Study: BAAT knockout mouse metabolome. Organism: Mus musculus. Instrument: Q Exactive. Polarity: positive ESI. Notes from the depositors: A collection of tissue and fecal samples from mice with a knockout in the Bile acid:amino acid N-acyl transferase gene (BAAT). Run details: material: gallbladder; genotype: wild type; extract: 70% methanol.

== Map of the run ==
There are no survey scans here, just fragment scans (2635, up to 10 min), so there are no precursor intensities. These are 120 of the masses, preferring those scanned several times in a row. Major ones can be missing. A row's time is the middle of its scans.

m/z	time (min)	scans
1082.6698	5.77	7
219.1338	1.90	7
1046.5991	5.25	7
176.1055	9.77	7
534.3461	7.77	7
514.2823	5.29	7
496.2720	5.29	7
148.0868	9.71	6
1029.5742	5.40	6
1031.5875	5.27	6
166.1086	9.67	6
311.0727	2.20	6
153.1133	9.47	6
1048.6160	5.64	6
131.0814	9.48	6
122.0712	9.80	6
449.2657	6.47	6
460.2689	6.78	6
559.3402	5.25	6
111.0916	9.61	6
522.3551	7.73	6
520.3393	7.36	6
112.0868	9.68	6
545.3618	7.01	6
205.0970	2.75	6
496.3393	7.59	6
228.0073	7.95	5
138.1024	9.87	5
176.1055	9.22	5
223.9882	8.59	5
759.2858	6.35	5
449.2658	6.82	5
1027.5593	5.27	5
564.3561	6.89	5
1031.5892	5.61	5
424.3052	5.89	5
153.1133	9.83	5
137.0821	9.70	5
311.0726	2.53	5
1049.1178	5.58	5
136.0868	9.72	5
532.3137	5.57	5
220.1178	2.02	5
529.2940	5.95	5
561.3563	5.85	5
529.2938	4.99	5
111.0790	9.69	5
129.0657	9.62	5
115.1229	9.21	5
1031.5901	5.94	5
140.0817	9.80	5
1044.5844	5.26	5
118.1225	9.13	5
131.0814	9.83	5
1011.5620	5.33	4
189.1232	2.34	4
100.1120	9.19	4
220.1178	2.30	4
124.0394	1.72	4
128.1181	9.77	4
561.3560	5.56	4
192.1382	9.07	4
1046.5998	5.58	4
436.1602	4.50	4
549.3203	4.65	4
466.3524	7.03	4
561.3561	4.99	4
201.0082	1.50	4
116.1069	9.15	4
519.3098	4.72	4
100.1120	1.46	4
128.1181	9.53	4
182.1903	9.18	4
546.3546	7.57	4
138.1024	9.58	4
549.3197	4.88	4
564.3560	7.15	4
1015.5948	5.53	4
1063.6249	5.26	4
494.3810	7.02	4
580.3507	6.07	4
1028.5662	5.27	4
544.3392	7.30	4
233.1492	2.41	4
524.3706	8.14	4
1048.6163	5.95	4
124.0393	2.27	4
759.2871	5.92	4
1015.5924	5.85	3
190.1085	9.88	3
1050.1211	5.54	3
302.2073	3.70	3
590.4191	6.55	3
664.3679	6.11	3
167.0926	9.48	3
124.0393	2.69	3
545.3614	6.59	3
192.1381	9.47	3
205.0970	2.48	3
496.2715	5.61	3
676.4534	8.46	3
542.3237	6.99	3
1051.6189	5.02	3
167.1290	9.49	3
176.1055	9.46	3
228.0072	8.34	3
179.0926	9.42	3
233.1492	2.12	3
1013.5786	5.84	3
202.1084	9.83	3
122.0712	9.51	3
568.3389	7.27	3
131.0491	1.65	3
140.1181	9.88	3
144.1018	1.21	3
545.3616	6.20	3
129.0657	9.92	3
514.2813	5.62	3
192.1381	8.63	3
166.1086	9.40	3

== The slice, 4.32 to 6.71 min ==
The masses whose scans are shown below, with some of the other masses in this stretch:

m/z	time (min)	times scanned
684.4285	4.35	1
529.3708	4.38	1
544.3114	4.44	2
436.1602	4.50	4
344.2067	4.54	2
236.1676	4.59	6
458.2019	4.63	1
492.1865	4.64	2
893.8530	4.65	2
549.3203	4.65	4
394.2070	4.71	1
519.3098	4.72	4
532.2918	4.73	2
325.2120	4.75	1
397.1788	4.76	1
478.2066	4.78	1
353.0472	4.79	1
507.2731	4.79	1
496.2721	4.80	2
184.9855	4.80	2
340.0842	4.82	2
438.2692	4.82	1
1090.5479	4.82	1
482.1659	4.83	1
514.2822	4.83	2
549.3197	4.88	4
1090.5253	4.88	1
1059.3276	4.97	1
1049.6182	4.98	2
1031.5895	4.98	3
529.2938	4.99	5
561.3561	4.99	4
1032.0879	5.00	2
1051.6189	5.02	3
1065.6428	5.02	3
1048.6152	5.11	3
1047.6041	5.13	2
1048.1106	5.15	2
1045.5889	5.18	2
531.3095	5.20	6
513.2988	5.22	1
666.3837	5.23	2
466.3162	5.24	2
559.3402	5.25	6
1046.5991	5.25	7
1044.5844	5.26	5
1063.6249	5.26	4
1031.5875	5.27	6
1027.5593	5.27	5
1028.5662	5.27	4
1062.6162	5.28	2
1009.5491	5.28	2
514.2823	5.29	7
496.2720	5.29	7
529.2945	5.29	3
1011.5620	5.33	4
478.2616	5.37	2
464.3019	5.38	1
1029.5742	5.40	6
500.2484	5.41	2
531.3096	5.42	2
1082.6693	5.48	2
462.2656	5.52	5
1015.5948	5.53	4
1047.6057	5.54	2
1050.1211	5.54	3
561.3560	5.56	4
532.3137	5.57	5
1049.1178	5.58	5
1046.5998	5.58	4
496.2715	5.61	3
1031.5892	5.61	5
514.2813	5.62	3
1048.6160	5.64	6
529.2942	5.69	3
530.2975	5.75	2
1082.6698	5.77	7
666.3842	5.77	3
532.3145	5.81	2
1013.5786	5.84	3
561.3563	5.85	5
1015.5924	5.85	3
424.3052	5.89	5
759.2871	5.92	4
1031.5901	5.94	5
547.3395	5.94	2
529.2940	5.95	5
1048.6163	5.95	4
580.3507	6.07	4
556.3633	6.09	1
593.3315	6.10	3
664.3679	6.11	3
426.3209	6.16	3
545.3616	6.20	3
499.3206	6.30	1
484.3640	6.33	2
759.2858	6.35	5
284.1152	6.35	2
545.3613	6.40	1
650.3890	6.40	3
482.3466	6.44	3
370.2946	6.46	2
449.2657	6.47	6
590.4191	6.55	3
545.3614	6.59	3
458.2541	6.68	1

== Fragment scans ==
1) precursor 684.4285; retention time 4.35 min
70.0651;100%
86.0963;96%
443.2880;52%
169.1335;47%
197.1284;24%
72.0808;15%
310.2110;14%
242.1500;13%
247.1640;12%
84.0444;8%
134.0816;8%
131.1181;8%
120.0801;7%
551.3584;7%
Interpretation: Ion C32H58N7O9+, likely [M+H]+ of C32H57N7O9; structure open.
Fragment ions:
- 70.0651 = C4H8N+
- 72.0808 = C4H10N+
- 84.0444 = C4H6NO+
- 86.0963 = C5H12N+
- 120.0801 = C8H10N+
- 131.1181 = C6H15N2O+
- 134.0816 = C5H12NO3+
- 169.1335 = C9H17N2O+
- 197.1284 = C10H17N2O2+
- 242.1500 = C11H20N3O3+
- 310.2110 = C14H26N6O2+•

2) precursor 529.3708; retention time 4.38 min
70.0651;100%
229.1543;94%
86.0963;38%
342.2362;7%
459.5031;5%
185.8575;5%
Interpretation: Ion formula probably C25H49N6O6+. This ion alone may not settle the call.
Fragment ions:
- 70.0651 = C4H8N+
- 86.0963 = C5H12N+
- 229.1543 = C11H21N2O3+

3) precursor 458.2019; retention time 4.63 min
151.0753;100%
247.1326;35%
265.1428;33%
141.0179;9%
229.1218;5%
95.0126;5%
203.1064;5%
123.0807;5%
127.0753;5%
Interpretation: Ion C21H32NO10+, likely [M+NH4]+ of C21H28O10; structure open. Class: Organooxygen compounds.
Fragment ions:
- 95.0126 = C5H3O2+
- 123.0807 = C8H11O+
- 127.0753 = C7H11O2+
- 141.0179 = C6H5O4+
- 151.0753 = C9H11O2+
- 203.1064 = C13H15O2+
- 229.1218 = C15H17O2+
- 247.1326 = C15H19O3+
- 265.1428 = C15H21O4+
Ranked candidates for C21H28O10 [M+NH4]+:
- 0.45 gamma-CEHC glucuronide, Cc1c(OC2OC(C(=O)O)C(O)C(O)C2O)cc2c(c1C)OC(C)(CCC(=O)O)CC2
- 0.55 not listed

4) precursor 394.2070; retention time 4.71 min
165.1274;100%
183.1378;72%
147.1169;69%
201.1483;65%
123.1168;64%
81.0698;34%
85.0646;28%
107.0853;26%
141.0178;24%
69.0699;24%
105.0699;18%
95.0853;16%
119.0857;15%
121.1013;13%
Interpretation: Ion C17H32NO9+, likely [M+NH4]+ of C17H28O9; structure open.
Fragment ions:
- 69.0699 = C5H9+
- 81.0698 = C6H9+
- 85.0646 = C5H9O+
- 95.0853 = C7H11+
- 105.0699 = C8H9+
- 107.0853 = C8H11+
- 119.0857 = C9H11+
- 121.1013 = C9H13+
- 123.1168 = C9H15+
- 141.0178 = C6H5O4+
- 147.1169 = C11H15+
- 165.1274 = C11H17O+
- 183.1378 = C11H19O2+
- 201.1483 = C11H21O3+

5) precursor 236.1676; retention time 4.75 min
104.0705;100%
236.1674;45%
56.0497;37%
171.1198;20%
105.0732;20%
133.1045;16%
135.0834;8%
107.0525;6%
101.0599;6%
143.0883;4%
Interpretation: Formula candidates: C11H26NO2S+ 0.86. Top candidate: [M+H]+ of C11H25NO2S. Assuming C11H26NO2S+: fragments: 171.1198 C10H19S+, 143.0883 C8H15S+, 135.0834 C6H15OS+, 133.1045 C7H17S+, 107.0525 C4H11OS+, 104.0705 C4H10NO2+, 101.0599 C5H9O2+, 56.0497 C3H6N+. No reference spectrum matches.

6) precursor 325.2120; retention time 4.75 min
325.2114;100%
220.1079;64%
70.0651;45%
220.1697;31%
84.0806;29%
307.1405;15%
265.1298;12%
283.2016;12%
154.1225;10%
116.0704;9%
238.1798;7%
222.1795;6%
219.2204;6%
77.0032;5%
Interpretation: Ion formula probably C17H29N2O4+. A better scan would help confirm this.
Fragment ions:
- 70.0651 = C4H8N+
- 84.0806 = C5H10N+
- 116.0704 = C5H10NO2+
- 154.1225 = C9H16NO+
- 220.1697 = C14H22NO+
- 238.1798 = C14H24NO2+
- 265.1298 = C14H19NO4+•
- 283.2016 = C15H27N2O3+
- 325.2114 = C17H29N2O4+ precursor

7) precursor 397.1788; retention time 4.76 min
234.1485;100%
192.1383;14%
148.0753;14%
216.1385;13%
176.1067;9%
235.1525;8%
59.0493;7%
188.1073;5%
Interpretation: Ion formula probably C19H29N2O5S+.
Fragment ions:
- 59.0493 = C3H7O+
- 148.0753 = C9H10NO+
- 176.1067 = C11H14NO+
- 188.1073 = C12H14NO+
- 192.1383 = C12H18NO+
- 216.1385 = C14H18NO+
- 234.1485 = C14H20NO2+

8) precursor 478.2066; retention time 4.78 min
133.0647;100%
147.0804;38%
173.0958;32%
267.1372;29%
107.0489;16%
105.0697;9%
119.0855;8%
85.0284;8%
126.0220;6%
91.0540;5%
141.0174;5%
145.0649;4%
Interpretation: Ion C24H32NO9+, likely [M+NH4]+ of C24H28O9; structure open.
Fragment ions:
- 85.0284 = C4H5O2+
- 91.0540 = C7H7+
- 105.0697 = C8H9+
- 107.0489 = C7H7O+
- 119.0855 = C9H11+
- 133.0647 = C9H9O+
- 141.0174 = C6H5O4+
- 145.0649 = C10H9O+
- 147.0804 = C10H11O+
- 173.0958 = C12H13O+
- 267.1372 = C18H19O2+

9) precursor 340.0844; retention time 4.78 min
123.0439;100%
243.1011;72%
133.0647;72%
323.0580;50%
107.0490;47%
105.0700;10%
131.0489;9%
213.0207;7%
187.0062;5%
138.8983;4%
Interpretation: Ion C15H18NO6S+, likely [M+NH4]+ of C15H14O6S; structure open.
Fragment ions:
- 105.0700 = C8H9+
- 107.0490 = C7H7O+
- 123.0439 = C7H7O2+
- 131.0489 = C9H7O+
- 133.0647 = C9H9O+
- 187.0062 = C7H7O4S+
- 213.0207 = C9H9O4S+
- 243.1011 = C15H15O3+
- 323.0580 = C15H15O6S+
Ranked candidates for C15H14O6S [M+NH4]+:
- 0.24 O=S(=O)(O)Oc1ccc(C2COc3cc(O)ccc3C2)cc1
- 0.03 O=S(=O)(O)Oc1cccc(C2COc3cc(O)ccc3C2)c1 (in silico)
- 0.03 O=S(=O)(O)Oc1ccc2c(c1)OCC(c1ccc(O)cc1)C2 (in silico)
- 0.70 not listed

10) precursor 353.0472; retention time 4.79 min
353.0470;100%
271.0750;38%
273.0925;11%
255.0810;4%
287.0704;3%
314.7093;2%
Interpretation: Ion formula probably C19H13O5S+.
Fragment ions:
- 255.0810 = C19H11O+
- 271.0750 = C19H11O2+
- 287.0704 = C19H11O3+
- 353.0470 = C19H13O5S+ precursor
Ranked candidates for C19H12O5S [M+H]+:
- 0.13 2-(3-oxoxanthen-9-yl)benzenesulfonic acid, O=c1ccc2c(-c3ccccc3S(=O)(=O)O)c3ccccc3oc-2c1
- 0.11 O=S1(=O)OC2(c3ccccc3Oc3cc(O)ccc32)c2ccccc21 (in silico)
- 0.76 not listed

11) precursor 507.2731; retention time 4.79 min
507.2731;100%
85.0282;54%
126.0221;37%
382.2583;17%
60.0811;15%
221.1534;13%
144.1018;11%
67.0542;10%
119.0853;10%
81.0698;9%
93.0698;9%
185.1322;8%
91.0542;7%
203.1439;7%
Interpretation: Ion C23H43N2O8S+, likely [M+H]+ of C23H42N2O8S; structure open.
Fragment ions:
- 60.0811 = C3H10N+
- 67.0542 = C5H7+
- 81.0698 = C6H9+
- 85.0282 = C4H5O2+
- 91.0542 = C7H7+
- 93.0698 = C7H9+
- 119.0853 = C9H11+
- 126.0221 = C2H8NO3S+
- 144.1018 = C7H14NO2+
- 185.1322 = C14H17+
- 221.1534 = C14H21O2+
- 382.2583 = C21H36NO5+
- 507.2731 = C23H43N2O8S+ precursor
Ranked candidates for C23H42N2O8S [M+H]+:
- 0.11 C[N+](C)(C)CC(CC(=O)[O-])OC(=O)CCCCCCCC=CCCCC(=O)NCCS(=O)(=O)O (in silico)
- 0.89 not listed

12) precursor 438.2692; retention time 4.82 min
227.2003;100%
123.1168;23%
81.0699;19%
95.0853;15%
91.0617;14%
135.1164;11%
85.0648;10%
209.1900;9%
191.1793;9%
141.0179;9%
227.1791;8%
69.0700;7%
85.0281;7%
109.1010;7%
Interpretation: Formula candidates: C20H40NO9+ 0.84. Top candidate: [M+NH4]+ of C20H36O9. Assuming C20H40NO9+: fragment formulas: 227.2003 C14H27O2+, 227.1791 C17H23+, 209.1900 C14H25O+, 191.1793 C14H23+, 141.0179 C6H5O4+, 135.1164 C10H15+, 123.1168 C9H15+, 109.1010 C8H13+, 95.0853 C7H11+, 85.0648 C5H9O+, 85.0281 C4H5O2+, 81.0699 C6H9+, 69.0700 C5H9+. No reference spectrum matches.

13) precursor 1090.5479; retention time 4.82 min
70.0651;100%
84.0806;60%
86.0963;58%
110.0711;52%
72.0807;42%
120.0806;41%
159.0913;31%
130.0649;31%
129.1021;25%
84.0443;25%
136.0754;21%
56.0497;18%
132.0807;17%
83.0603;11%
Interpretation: Low-mass fragments fit 159.0913 C10H11N2+, 136.0754 C8H10NO+, 132.0807 C9H10N+, 130.0649 C9H8N+, 129.1021 C6H13N2O+, 120.0806 C8H10N+, 110.0711 C5H8N3+, 86.0963 C5H12N+, 84.0806 C5H10N+, 84.0443 C4H6NO+, 83.0603 C4H7N2+, 72.0807 C4H10N+, 70.0651 C4H8N+, 56.0497 C3H6N+. Formula: undetermined. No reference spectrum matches.

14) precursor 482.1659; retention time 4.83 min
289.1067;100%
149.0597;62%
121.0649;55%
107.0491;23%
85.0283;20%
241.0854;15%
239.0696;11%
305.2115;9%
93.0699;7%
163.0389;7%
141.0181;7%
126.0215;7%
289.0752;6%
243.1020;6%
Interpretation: Ion C22H28NO11+, likely [M+NH4]+ of C22H24O11; structure open.
Fragment ions:
- 85.0283 = C4H5O2+
- 93.0699 = C7H9+
- 107.0491 = C7H7O+
- 121.0649 = C8H9O+
- 141.0181 = C6H5O4+
- 149.0597 = C9H9O2+
- 163.0389 = C9H7O3+
- 239.0696 = C15H11O3+
- 241.0854 = C15H13O3+
- 243.1020 = C15H15O3+
- 289.1067 = C16H17O5+

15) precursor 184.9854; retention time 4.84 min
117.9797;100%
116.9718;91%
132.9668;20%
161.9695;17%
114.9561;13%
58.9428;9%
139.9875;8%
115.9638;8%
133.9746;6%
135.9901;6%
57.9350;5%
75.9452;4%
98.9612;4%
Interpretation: Likely inorganic or metal-containing ion.

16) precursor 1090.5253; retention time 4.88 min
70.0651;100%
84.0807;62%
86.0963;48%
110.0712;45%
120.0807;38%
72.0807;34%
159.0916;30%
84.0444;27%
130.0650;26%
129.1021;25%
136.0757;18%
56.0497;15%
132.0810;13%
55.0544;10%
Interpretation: Low-mass fragments fit 159.0916 C10H11N2+, 136.0757 C8H10NO+, 132.0810 C9H10N+, 130.0650 C9H8N+, 129.1021 C6H13N2O+, 120.0807 C8H10N+, 110.0712 C5H8N3+, 86.0963 C5H12N+, 84.0807 C5H10N+, 84.0444 C4H6NO+, 72.0807 C4H10N+, 70.0651 C4H8N+, 56.0497 C3H6N+, 55.0544 C4H7+. Formula: undetermined. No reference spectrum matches.

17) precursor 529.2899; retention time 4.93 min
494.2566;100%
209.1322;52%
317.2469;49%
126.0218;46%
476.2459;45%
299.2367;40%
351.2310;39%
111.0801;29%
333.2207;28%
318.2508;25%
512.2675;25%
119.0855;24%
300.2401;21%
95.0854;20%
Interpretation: Low-mass fragments fit 119.0855 C9H11+, 111.0801 C7H11O+, 95.0854 C7H11+. Formula: undetermined. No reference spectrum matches.

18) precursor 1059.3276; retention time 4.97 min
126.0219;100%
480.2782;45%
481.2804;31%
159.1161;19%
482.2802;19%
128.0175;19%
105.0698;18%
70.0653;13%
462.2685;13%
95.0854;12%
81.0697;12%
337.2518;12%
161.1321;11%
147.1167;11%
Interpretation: Low-mass fragments fit 161.1321 C12H17+, 159.1161 C12H15+, 147.1167 C11H15+, 105.0698 C8H9+, 95.0854 C7H11+, 81.0697 C6H9+, 70.0653 C4H8N+. Formula: undetermined. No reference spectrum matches.

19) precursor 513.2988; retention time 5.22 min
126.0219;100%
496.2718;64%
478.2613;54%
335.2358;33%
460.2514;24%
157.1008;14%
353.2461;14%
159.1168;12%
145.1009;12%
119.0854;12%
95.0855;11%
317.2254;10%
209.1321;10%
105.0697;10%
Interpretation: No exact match. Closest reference: a known compound, CC(CCC(=O)O)C1CCC2C3C(O)CC4CC(NCCS(=O)(=O)O)CCC4(C)C3CCC12C ([M+NH4]+ 517.3306), shifted by -4.0313 (-H4). 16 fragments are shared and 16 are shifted. So [M+NH4]+ of C26H41NO6S. The formula is firmer than the structure.
Fragment ions:
- 95.0855 = C7H11+
- 105.0697 = C8H9+
- 119.0854 = C9H11+
- 126.0219 = C2H8NO3S+
- 145.1009 = C11H13+
- 157.1008 = C12H13+
- 159.1168 = C12H15+
- 460.2514 = C26H38NO4S+
- 478.2613 = C26H40NO5S+
- 496.2718 = C26H42NO6S+

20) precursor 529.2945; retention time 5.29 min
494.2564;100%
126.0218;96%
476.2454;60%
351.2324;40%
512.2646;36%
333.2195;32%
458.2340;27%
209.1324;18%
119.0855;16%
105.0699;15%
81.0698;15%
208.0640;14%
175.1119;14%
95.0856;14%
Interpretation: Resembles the [M+NH4]+ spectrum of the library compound (CC(CCC(=O)O)C1CCC2C3C(O)CC4CC(NCCS(=O)(=O)O)CCC4(C)C3CC(O)C12C, m/z 533.3255); the precursor differs by -H4. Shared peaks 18, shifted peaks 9. Ion C26H45N2O7S+, neutral C26H41NO7S. Treat the relationship as a lead only.
Fragment ions:
- 81.0698 = C6H9+
- 95.0856 = C7H11+
- 105.0699 = C8H9+
- 119.0855 = C9H11+
- 126.0218 = C2H8NO3S+
- 333.2195 = C16H33N2O3S+
- 351.2324 = C24H31O2+
- 458.2340 = C26H36NO4S+
- 476.2454 = C26H38NO5S+
- 494.2564 = C26H40NO6S+

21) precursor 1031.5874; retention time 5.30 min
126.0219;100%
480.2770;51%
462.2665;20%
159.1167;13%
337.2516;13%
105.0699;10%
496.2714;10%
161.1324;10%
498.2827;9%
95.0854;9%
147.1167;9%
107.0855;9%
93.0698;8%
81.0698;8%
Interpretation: Ion formula C52H91N2O14S2+; adduct and structure open. Class: Steroids and steroid derivatives.
Fragment ions:
- 81.0698 = C6H9+
- 93.0698 = C7H9+
- 95.0854 = C7H11+
- 105.0699 = C8H9+
- 107.0855 = C8H11+
- 126.0219 = C2H8NO3S+
- 147.1167 = C11H15+
- 159.1167 = C12H15+
- 161.1324 = C12H17+
- 462.2665 = C26H40NO4S+
- 480.2770 = C26H42NO5S+

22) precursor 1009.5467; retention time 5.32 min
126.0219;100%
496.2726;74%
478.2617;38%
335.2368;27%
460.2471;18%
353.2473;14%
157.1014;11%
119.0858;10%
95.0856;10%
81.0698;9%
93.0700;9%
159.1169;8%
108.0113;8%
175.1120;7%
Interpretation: Ion formula C52H85N2O13S2+; adduct and structure open. This ion alone may not settle the call.
Fragment ions:
- 81.0698 = C6H9+
- 93.0700 = C7H9+
- 95.0856 = C7H11+
- 108.0113 = C2H6NO2S+
- 119.0858 = C9H11+
- 126.0219 = C2H8NO3S+
- 157.1014 = C12H13+
- 159.1169 = C12H15+
- 175.1120 = C12H15O+
- 460.2471 = C29H34NO4+
- 478.2617 = C26H40NO5S+
- 496.2726 = C26H42NO6S+

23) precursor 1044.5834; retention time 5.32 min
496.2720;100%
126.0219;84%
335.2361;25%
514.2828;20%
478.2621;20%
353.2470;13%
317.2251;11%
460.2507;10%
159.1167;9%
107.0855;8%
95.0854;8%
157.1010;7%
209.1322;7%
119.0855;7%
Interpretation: Ion C52H90N3O14S2+, likely [2M+NH4]+ of C26H43NO7S; structure open. Class: Steroids and steroid derivatives. This ion alone may not settle the call.
Fragment ions:
- 95.0854 = C7H11+
- 107.0855 = C8H11+
- 119.0855 = C9H11+
- 126.0219 = C2H8NO3S+
- 157.1010 = C12H13+
- 159.1167 = C12H15+
- 478.2621 = C26H40NO5S+
- 496.2720 = C26H42NO6S+
- 514.2828 = C26H44NO7S+

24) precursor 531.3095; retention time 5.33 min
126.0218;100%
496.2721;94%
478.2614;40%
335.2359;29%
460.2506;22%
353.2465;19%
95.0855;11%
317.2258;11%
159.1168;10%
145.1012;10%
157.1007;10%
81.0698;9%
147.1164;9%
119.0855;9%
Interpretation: Ion C26H47N2O7S+, likely [M+NH4]+ of C26H43NO7S; structure open. Class: Steroids and steroid derivatives.
Fragment ions:
- 81.0698 = C6H9+
- 95.0855 = C7H11+
- 119.0855 = C9H11+
- 126.0218 = C2H8NO3S+
- 145.1012 = C11H13+
- 147.1164 = C11H15+
- 157.1007 = C12H13+
- 159.1168 = C12H15+
- 460.2506 = C26H38NO4S+
- 478.2614 = C26H40NO5S+
- 496.2721 = C26H42NO6S+
Ranked candidates for C26H43NO7S [M+NH4]+:
- 0.17 7-oxo-taurodeoxycholate, CC(CCC(=O)NCCS(=O)(=O)O)C1CCC2C3C(=O)CC4CC(O)CCC4(C)C3CC(O)C12C
- 0.09 CC(CCC(=O)NCCS(=O)(=O)O)C1CCC2C3C(=O)C(O)C4CC(O)CCC4(C)C3CCC12C (in silico)
- 0.74 not listed

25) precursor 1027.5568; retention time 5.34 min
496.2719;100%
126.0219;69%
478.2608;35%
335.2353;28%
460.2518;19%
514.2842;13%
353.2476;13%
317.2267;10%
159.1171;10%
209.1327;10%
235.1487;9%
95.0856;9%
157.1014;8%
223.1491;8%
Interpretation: Appears at about the same time as scan 23, and together they fit one molecule, C26H43NO7S, as [2M+NH4]+ there and [2M+H]+ here. The ion is then C52H87N2O14S2+.
Fragment ions:
- 95.0856 = C7H11+
- 126.0219 = C2H8NO3S+
- 157.1014 = C12H13+
- 159.1171 = C12H15+
- 209.1327 = C16H17+
- 235.1487 = C18H19+
- 317.2267 = C24H29+
- 335.2353 = C16H35N2O3S+
- 460.2518 = C26H38NO4S+
- 496.2719 = C26H42NO6S+

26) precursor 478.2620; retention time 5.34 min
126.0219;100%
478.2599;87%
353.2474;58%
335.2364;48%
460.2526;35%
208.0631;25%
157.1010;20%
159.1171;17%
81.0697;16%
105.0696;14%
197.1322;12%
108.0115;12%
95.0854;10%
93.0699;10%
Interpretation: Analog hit: taurohyocholic acid | CC(CCC(=O)NCCS(=O)(=O)O)C1CCC2C3C(O)C(O)C4CC(O)CCC4(C)C3CCC12C | [M+H-2H2O]+ | delta -2.0157 | -H2. 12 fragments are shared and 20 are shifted. Ion formula C26H40NO5S+. The link is tentative.
Fragment ions:
- 81.0697 = C6H9+
- 93.0699 = C7H9+
- 95.0854 = C7H11+
- 105.0696 = C8H9+
- 108.0115 = C2H6NO2S+
- 126.0219 = C2H8NO3S+
- 157.1010 = C12H13+
- 159.1171 = C12H15+
- 197.1322 = C15H17+
- 208.0631 = C7H14NO4S+
- 335.2364 = C24H31O+
- 353.2474 = C24H33O2+
- 460.2526 = C26H38NO4S+
- 478.2599 = C26H40NO5S+ precursor

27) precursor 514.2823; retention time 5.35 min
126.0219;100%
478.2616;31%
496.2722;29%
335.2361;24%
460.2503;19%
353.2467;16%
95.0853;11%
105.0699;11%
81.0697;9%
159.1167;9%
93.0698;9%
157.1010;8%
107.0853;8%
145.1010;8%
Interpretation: Elutes with scan 23, and together they fit one molecule, C26H43NO7S, as [2M+NH4]+ there and [M+H]+ here. That would make the ion C26H44NO7S+.
Fragment ions:
- 81.0697 = C6H9+
- 93.0698 = C7H9+
- 95.0853 = C7H11+
- 105.0699 = C8H9+
- 107.0853 = C8H11+
- 126.0219 = C2H8NO3S+
- 145.1010 = C11H13+
- 157.1010 = C12H13+
- 159.1167 = C12H15+
- 335.2361 = C24H31O+
- 353.2467 = C24H33O2+
- 460.2503 = C26H38NO4S+
- 478.2616 = C26H40NO5S+
- 496.2722 = C26H42NO6S+

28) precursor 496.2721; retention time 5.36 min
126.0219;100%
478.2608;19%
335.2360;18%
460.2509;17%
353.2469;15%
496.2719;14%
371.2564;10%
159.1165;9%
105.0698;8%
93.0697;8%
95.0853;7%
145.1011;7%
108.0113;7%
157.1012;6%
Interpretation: Appears at about the same time as scan 19, and together they fit one molecule, C26H41NO6S, as [M+NH4]+ there and [M+H]+ here. The ion is then C26H42NO6S+.
Fragment ions:
- 93.0697 = C7H9+
- 95.0853 = C7H11+
- 105.0698 = C8H9+
- 108.0113 = C2H6NO2S+
- 126.0219 = C2H8NO3S+
- 145.1011 = C11H13+
- 157.1012 = C12H13+
- 159.1165 = C12H15+
- 335.2360 = C24H31O+
- 353.2469 = C24H33O2+
- 371.2564 = C24H35O3+
- 460.2509 = C26H38NO4S+
- 478.2608 = C26H40NO5S+
- 496.2719 = C26H42NO6S+ precursor

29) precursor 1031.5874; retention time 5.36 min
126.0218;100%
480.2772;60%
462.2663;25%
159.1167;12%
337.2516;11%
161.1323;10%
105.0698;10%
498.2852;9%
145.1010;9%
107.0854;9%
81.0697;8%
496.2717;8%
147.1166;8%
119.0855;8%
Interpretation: Ion formula C52H91N2O14S2+; adduct and structure open. Class: Steroids and steroid derivatives.
Fragment ions:
- 81.0697 = C6H9+
- 105.0698 = C8H9+
- 107.0854 = C8H11+
- 119.0855 = C9H11+
- 126.0218 = C2H8NO3S+
- 145.1010 = C11H13+
- 147.1166 = C11H15+
- 159.1167 = C12H15+
- 161.1323 = C12H17+
- 462.2663 = C26H40NO4S+
- 480.2772 = C26H42NO5S+
- 496.2717 = C26H42NO6S+

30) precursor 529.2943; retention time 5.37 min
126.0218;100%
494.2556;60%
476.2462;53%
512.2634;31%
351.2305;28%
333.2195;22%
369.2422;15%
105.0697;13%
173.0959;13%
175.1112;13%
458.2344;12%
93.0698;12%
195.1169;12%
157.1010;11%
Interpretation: Ion C26H45N2O7S+, likely [M+NH4]+ of C26H41NO7S; structure open. Class: Steroids and steroid derivatives.
Fragment ions:
- 93.0698 = C7H9+
- 105.0697 = C8H9+
- 126.0218 = C2H8NO3S+
- 157.1010 = C12H13+
- 173.0959 = C12H13O+
- 175.1112 = C12H15O+
- 333.2195 = C16H33N2O3S+
- 458.2344 = C26H36NO4S+
- 476.2462 = C26H38NO5S+
- 494.2556 = C26H40NO6S+

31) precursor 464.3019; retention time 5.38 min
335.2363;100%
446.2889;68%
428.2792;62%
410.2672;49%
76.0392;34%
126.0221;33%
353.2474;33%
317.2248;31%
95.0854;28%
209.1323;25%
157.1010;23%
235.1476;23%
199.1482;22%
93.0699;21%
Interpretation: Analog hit: glycocholic acid | CC(CCC(=O)NCC(=O)O)C1CCC2C3C(O)CC4CC(O)CCC4(C)C3CC(O)C12C | [M+H]+ | delta -2.0157 | -H2. 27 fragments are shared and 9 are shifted. Formula C26H41NO6, [M+H]+. Reads as two fewer hydrogens (one more ring or double bond). The formula is firmer than the structure.
Fragment ions:
- 76.0392 = C2H6NO2+
- 93.0699 = C7H9+
- 95.0854 = C7H11+
- 157.1010 = C12H13+
- 199.1482 = C15H19+
- 209.1323 = C16H17+
- 335.2363 = C24H31O+
- 410.2672 = C26H36NO3+
- 428.2792 = C26H38NO4+
- 446.2889 = C26H40NO5+

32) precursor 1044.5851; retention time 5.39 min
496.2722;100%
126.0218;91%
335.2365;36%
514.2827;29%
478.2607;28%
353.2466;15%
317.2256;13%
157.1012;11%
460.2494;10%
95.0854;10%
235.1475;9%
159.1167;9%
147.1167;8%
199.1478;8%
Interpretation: Ion C52H90N3O14S2+, likely [2M+NH4]+ of C26H43NO7S; structure open. Class: Steroids and steroid derivatives. This ion alone may not settle the call.
Fragment ions:
- 95.0854 = C7H11+
- 126.0218 = C2H8NO3S+
- 147.1167 = C11H15+
- 157.1012 = C12H13+
- 159.1167 = C12H15+
- 199.1478 = C15H19+
- 496.2722 = C26H42NO6S+
- 514.2827 = C26H44NO7S+

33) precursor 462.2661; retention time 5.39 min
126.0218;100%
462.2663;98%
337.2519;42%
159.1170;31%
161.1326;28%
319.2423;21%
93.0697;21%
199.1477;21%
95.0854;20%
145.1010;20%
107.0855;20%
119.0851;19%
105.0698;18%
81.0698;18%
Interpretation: Level 3: related to the [M+H-2H2O]+ ion of (((7a,12b)-7,12-dihydroxy-24-oxocholan-24-yl)amino)ethanesulfonic acid, CC(CCC(=O)NCCS(=O)(=O)O)C1CCC2C3C(O)CC4CCCCC4(C)C3CC(O)C12C, with -H2 (-2.0157 Da). (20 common, 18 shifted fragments) Ion formula C26H40NO4S+. The formula is firmer than the structure.
Fragment ions:
- 81.0698 = C6H9+
- 93.0697 = C7H9+
- 95.0854 = C7H11+
- 105.0698 = C8H9+
- 107.0855 = C8H11+
- 119.0851 = C9H11+
- 126.0218 = C2H8NO3S+
- 145.1010 = C11H13+
- 159.1170 = C12H15+
- 161.1326 = C12H17+
- 199.1477 = C15H19+
- 319.2423 = C24H31+
- 337.2519 = C24H33O+
- 462.2663 = C26H40NO4S+ precursor

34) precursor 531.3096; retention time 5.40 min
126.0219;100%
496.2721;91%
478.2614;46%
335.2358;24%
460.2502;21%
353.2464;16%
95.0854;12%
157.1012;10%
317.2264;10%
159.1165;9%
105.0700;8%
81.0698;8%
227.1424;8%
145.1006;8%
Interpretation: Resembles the [M+NH4]+ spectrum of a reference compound (CC(CCC(=O)O)C1CCC2C3C(O)CC4CC(NCCS(=O)(=O)O)CCC4(C)C3CC(O)C12C, m/z 533.3255); the precursor differs by -H2. 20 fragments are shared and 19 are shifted. So [M+NH4]+ of C26H43NO7S. Reads as two fewer hydrogens (one more ring or double bond). Treat the relationship as a lead only.
Fragment ions:
- 81.0698 = C6H9+
- 95.0854 = C7H11+
- 105.0700 = C8H9+
- 126.0219 = C2H8NO3S+
- 145.1006 = C11H13+
- 157.1012 = C12H13+
- 159.1165 = C12H15+
- 227.1424 = C16H19O+
- 460.2502 = C26H38NO4S+
- 478.2614 = C26H40NO5S+
- 496.2721 = C26H42NO6S+

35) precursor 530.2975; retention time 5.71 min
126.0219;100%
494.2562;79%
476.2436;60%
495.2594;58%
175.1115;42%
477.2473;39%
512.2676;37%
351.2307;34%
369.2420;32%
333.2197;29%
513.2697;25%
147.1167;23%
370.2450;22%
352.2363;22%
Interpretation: Ion C26H45N2O7S+, likely [M+NH4]+ of C26H41NO7S; structure open. Class: Steroids and steroid derivatives. What was isolated is the M+1 isotope of that ion.

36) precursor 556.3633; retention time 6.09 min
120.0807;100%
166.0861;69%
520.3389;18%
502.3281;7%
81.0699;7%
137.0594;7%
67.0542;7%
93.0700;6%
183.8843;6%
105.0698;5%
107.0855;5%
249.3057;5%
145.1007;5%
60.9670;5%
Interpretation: Ion C33H50NO6+, likely [M+H]+ of C33H49NO6; structure open. Class: Steroids and steroid derivatives.
Fragment ions:
- 67.0542 = C5H7+
- 81.0699 = C6H9+
- 93.0700 = C7H9+
- 105.0698 = C8H9+
- 107.0855 = C8H11+
- 120.0807 = C8H10N+
- 137.0594 = C8H9O2+
- 145.1007 = C11H13+
- 166.0861 = C9H12NO2+

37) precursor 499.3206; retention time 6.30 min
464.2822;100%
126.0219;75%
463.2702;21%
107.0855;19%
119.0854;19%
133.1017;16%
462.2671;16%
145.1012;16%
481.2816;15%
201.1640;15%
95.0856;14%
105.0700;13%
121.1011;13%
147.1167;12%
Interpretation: Ion formula probably C26H47N2O5S+.
Fragment ions:
- 95.0856 = C7H11+
- 105.0700 = C8H9+
- 107.0855 = C8H11+
- 119.0854 = C9H11+
- 121.1011 = C9H13+
- 126.0219 = C2H8NO3S+
- 133.1017 = C10H13+
- 145.1012 = C11H13+
- 147.1167 = C11H15+
- 201.1640 = C15H21+
- 464.2822 = C26H42NO4S+
Ranked candidates:
- 0.09 CC(CCC(=O)NCCS(=O)(=O)O)C1CCC2C3CC=C4CC(O)CCC4(C)C3CCC12C as [M+NH4]+
- 0.03 CC(CCC(=O)NCCS(=O)(=O)O)C1CCC2C3C(O)CC4CC=CCC4(C)C3CCC12C as [M+NH4]+ (in silico)
- 0.03 CC(CCC(=O)NCCS(=O)(=O)O)C1CCC2C3C(O)CC4CC(N)CCC4(C)C3CCC12C as [M+H]+
- 0.85 not listed

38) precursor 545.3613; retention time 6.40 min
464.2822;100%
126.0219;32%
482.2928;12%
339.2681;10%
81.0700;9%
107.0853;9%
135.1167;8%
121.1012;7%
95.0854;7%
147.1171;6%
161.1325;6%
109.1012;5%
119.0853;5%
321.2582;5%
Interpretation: Ion formula C28H53N2O6S+; adduct and structure open. Class: Steroids and steroid derivatives.
Fragment ions:
- 81.0700 = C6H9+
- 95.0854 = C7H11+
- 107.0853 = C8H11+
- 109.1012 = C8H13+
- 119.0853 = C9H11+
- 121.1012 = C9H13+
- 126.0219 = C2H8NO3S+
- 135.1167 = C10H15+
- 147.1171 = C11H15+
- 161.1325 = C12H17+
- 464.2822 = C26H42NO4S+
- 482.2928 = C26H44NO5S+

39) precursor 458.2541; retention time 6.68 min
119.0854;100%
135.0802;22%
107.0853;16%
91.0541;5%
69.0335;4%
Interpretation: Formula only (level 4): C25H33N5O2, [M+Na]+.
Fragment ions:
- 69.0335 = C4H5O+
- 91.0541 = C7H7+
- 107.0853 = C8H11+
- 119.0854 = C9H11+
- 135.0802 = C9H11O+

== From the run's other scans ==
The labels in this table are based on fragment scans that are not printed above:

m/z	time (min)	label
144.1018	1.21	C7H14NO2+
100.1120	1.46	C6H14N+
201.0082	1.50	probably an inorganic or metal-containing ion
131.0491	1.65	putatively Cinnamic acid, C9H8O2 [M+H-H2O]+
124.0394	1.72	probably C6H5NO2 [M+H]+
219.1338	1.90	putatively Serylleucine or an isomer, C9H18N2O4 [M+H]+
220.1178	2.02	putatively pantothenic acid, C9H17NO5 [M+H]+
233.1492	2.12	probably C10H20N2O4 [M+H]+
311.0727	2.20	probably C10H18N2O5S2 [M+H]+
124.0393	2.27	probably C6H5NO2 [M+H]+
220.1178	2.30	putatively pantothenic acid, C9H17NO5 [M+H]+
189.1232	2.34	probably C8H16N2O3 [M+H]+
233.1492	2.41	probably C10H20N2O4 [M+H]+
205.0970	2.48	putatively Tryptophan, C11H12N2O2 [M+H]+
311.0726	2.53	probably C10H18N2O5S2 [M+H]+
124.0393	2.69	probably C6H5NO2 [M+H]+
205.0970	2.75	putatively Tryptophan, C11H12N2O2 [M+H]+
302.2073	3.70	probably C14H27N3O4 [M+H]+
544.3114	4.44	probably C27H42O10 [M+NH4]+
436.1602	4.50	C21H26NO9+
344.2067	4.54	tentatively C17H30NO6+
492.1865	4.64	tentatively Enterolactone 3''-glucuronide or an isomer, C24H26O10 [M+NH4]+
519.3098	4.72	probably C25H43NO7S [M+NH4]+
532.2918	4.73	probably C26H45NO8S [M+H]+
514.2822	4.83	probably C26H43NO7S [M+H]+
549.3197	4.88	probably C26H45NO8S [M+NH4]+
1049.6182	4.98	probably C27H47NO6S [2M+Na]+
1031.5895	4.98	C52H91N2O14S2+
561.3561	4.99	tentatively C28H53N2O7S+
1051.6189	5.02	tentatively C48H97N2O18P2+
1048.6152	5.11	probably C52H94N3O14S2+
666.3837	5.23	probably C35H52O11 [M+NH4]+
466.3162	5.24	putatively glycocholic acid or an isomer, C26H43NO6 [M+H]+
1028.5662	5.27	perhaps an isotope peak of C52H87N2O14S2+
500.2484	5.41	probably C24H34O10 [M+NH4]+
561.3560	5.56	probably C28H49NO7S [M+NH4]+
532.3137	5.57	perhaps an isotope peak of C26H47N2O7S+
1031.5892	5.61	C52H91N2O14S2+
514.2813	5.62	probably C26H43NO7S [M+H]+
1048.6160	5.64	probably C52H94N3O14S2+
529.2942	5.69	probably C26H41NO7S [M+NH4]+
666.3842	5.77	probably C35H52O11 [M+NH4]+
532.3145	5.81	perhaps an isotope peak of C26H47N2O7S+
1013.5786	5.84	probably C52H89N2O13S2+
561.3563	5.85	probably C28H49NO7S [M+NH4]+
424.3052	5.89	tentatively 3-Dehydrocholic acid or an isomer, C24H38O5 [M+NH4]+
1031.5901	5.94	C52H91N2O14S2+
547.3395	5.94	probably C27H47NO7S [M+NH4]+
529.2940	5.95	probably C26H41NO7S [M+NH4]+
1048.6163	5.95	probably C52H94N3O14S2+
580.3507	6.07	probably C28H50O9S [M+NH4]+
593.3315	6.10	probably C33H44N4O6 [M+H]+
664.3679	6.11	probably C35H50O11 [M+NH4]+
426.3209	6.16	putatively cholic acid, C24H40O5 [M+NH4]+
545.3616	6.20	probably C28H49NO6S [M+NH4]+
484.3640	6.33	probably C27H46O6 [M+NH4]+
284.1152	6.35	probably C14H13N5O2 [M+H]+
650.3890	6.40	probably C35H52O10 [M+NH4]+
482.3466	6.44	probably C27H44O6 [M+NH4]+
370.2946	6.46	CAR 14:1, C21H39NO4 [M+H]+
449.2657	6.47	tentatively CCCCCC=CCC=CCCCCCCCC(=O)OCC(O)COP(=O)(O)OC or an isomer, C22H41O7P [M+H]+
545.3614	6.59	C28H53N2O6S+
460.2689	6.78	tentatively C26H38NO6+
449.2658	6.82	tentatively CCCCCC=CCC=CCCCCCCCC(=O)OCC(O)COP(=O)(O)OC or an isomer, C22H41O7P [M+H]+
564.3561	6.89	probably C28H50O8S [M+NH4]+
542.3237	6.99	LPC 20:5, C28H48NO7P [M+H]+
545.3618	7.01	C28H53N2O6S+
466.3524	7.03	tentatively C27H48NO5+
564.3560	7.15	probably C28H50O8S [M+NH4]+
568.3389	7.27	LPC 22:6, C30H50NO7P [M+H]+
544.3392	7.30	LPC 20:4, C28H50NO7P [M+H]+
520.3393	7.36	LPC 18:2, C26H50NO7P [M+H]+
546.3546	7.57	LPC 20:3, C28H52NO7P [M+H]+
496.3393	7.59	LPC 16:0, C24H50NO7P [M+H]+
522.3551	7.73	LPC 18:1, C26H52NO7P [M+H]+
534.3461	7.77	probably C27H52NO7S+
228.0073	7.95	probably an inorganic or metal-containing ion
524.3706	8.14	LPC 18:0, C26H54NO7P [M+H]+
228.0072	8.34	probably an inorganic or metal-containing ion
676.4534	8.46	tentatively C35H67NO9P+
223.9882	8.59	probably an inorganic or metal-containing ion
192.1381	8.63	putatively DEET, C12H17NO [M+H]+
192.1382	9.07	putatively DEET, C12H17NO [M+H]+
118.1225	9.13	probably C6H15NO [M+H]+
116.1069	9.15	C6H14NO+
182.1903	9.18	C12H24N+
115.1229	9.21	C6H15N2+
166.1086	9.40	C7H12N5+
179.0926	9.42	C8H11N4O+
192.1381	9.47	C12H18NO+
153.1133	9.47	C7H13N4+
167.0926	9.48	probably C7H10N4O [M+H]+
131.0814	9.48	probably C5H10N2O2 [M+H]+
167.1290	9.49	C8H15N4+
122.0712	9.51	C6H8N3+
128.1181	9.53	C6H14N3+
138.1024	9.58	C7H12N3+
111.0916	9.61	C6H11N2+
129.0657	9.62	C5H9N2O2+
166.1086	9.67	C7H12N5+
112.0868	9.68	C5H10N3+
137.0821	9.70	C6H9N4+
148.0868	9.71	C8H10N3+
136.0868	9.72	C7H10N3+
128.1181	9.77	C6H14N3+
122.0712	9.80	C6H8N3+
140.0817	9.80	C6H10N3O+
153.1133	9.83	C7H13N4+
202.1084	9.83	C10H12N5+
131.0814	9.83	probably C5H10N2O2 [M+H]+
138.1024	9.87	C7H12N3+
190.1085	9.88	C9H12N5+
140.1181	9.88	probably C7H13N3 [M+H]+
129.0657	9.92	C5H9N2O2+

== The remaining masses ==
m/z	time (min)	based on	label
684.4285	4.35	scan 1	probably C32H57N7O9 [M+H]+
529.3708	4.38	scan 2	tentatively C25H49N6O6+
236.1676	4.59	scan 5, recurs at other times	not assigned (perhaps background, or a peak's tail)
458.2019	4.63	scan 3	probably C21H28O10 [M+NH4]+
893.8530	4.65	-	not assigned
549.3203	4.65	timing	probably [M+NH4]+ of the molecule that gives 532.2918 (C26H45NO8S)
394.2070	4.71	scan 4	probably C17H28O9 [M+NH4]+
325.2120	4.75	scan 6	tentatively C17H29N2O4+
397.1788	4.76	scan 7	tentatively C19H29N2O5S+
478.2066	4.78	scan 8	probably C24H28O9 [M+NH4]+
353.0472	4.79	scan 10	tentatively C19H13O5S+
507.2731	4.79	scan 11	probably C23H42N2O8S [M+H]+
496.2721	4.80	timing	probably [M+H-H2O]+ of the molecule that gives 514.2822 (C26H43NO7S)
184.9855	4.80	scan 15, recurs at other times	probably an inorganic or metal-containing ion (perhaps background, or a peak's tail)
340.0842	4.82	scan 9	probably C15H14O6S [M+NH4]+
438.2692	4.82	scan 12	not assigned
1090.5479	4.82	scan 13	not assigned
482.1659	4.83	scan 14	probably C22H24O11 [M+NH4]+
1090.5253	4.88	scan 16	not assigned
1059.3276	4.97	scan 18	not assigned
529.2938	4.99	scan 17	not assigned
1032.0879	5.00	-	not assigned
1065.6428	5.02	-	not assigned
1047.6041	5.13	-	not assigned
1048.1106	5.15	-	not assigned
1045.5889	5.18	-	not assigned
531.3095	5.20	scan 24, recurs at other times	probably C26H43NO7S [M+NH4]+ (perhaps background, or a peak's tail)
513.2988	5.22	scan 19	probably C26H41NO6S [M+NH4]+
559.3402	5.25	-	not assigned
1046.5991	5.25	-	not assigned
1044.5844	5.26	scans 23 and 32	probably C26H43NO7S [2M+NH4]+
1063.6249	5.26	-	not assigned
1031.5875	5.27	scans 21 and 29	C52H91N2O14S2+
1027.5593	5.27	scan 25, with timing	probably [2M+H]+ of the molecule that gives 1044.5844 (C26H43NO7S)
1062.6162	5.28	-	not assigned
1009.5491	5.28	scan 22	probably C52H85N2O13S2+
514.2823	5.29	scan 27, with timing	probably [M+H]+ of the molecule that gives 1044.5844 (C26H43NO7S)
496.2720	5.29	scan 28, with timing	probably [M+H]+ of the molecule that gives 513.2988 (C26H41NO6S)
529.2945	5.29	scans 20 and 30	probably C26H41NO7S [M+NH4]+
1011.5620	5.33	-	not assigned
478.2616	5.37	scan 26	C26H40NO5S+
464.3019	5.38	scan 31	probably C26H41NO6 [M+H]+
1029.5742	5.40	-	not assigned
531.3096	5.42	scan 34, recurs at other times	probably C26H43NO7S [M+NH4]+ (perhaps background, or a peak's tail)
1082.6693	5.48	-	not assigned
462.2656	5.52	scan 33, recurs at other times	C26H40NO4S+ (perhaps background, or a peak's tail)
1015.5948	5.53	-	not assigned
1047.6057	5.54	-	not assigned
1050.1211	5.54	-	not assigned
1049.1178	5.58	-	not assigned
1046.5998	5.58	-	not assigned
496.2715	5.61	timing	probably [M+H-H2O]+ of the molecule that gives 514.2813 (C26H43NO7S)
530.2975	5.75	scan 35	perhaps an isotope peak of C26H45N2O7S+
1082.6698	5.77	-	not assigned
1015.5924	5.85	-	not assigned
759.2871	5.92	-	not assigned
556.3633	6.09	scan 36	probably C33H49NO6 [M+H]+
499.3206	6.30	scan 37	tentatively C26H47N2O5S+
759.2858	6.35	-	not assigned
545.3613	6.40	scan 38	C28H53N2O6S+
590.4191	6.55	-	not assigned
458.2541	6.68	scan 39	probably C25H33N5O2 [M+Na]+
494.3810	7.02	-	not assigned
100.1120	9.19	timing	probably [M+H-H2O]+ of the molecule that gives 118.1225 (C6H15NO)
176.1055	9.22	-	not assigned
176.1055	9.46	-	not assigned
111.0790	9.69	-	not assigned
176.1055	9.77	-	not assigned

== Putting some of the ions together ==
- At 4.73 min, 2 masses probably come from one molecule, C26H45NO8S: 532.2918 [M+H]+ and 549.3203 [M+NH4]+.
- At 4.83 min, 2 masses probably come from one molecule, C26H43NO7S: 514.2822 [M+H]+ and 496.2721 [M+H-H2O]+.
- At 5.22 min, 2 masses probably come from one molecule, C26H41NO6S: 513.2988 [M+NH4]+ and 496.2720 [M+H]+.
- At 5.26 min, 3 masses probably come from one molecule, C26H43NO7S: 1044.5844 [2M+NH4]+, 514.2823 [M+H]+ and 1027.5593 [2M+H]+.
- At 5.62 min, 2 masses probably come from one molecule, C26H43NO7S: 514.2813 [M+H]+ and 496.2715 [M+H-H2O]+.
- At 9.13 min, 2 masses probably come from one molecule, C6H15NO: 118.1225 [M+H]+ and 100.1120 [M+H-H2O]+.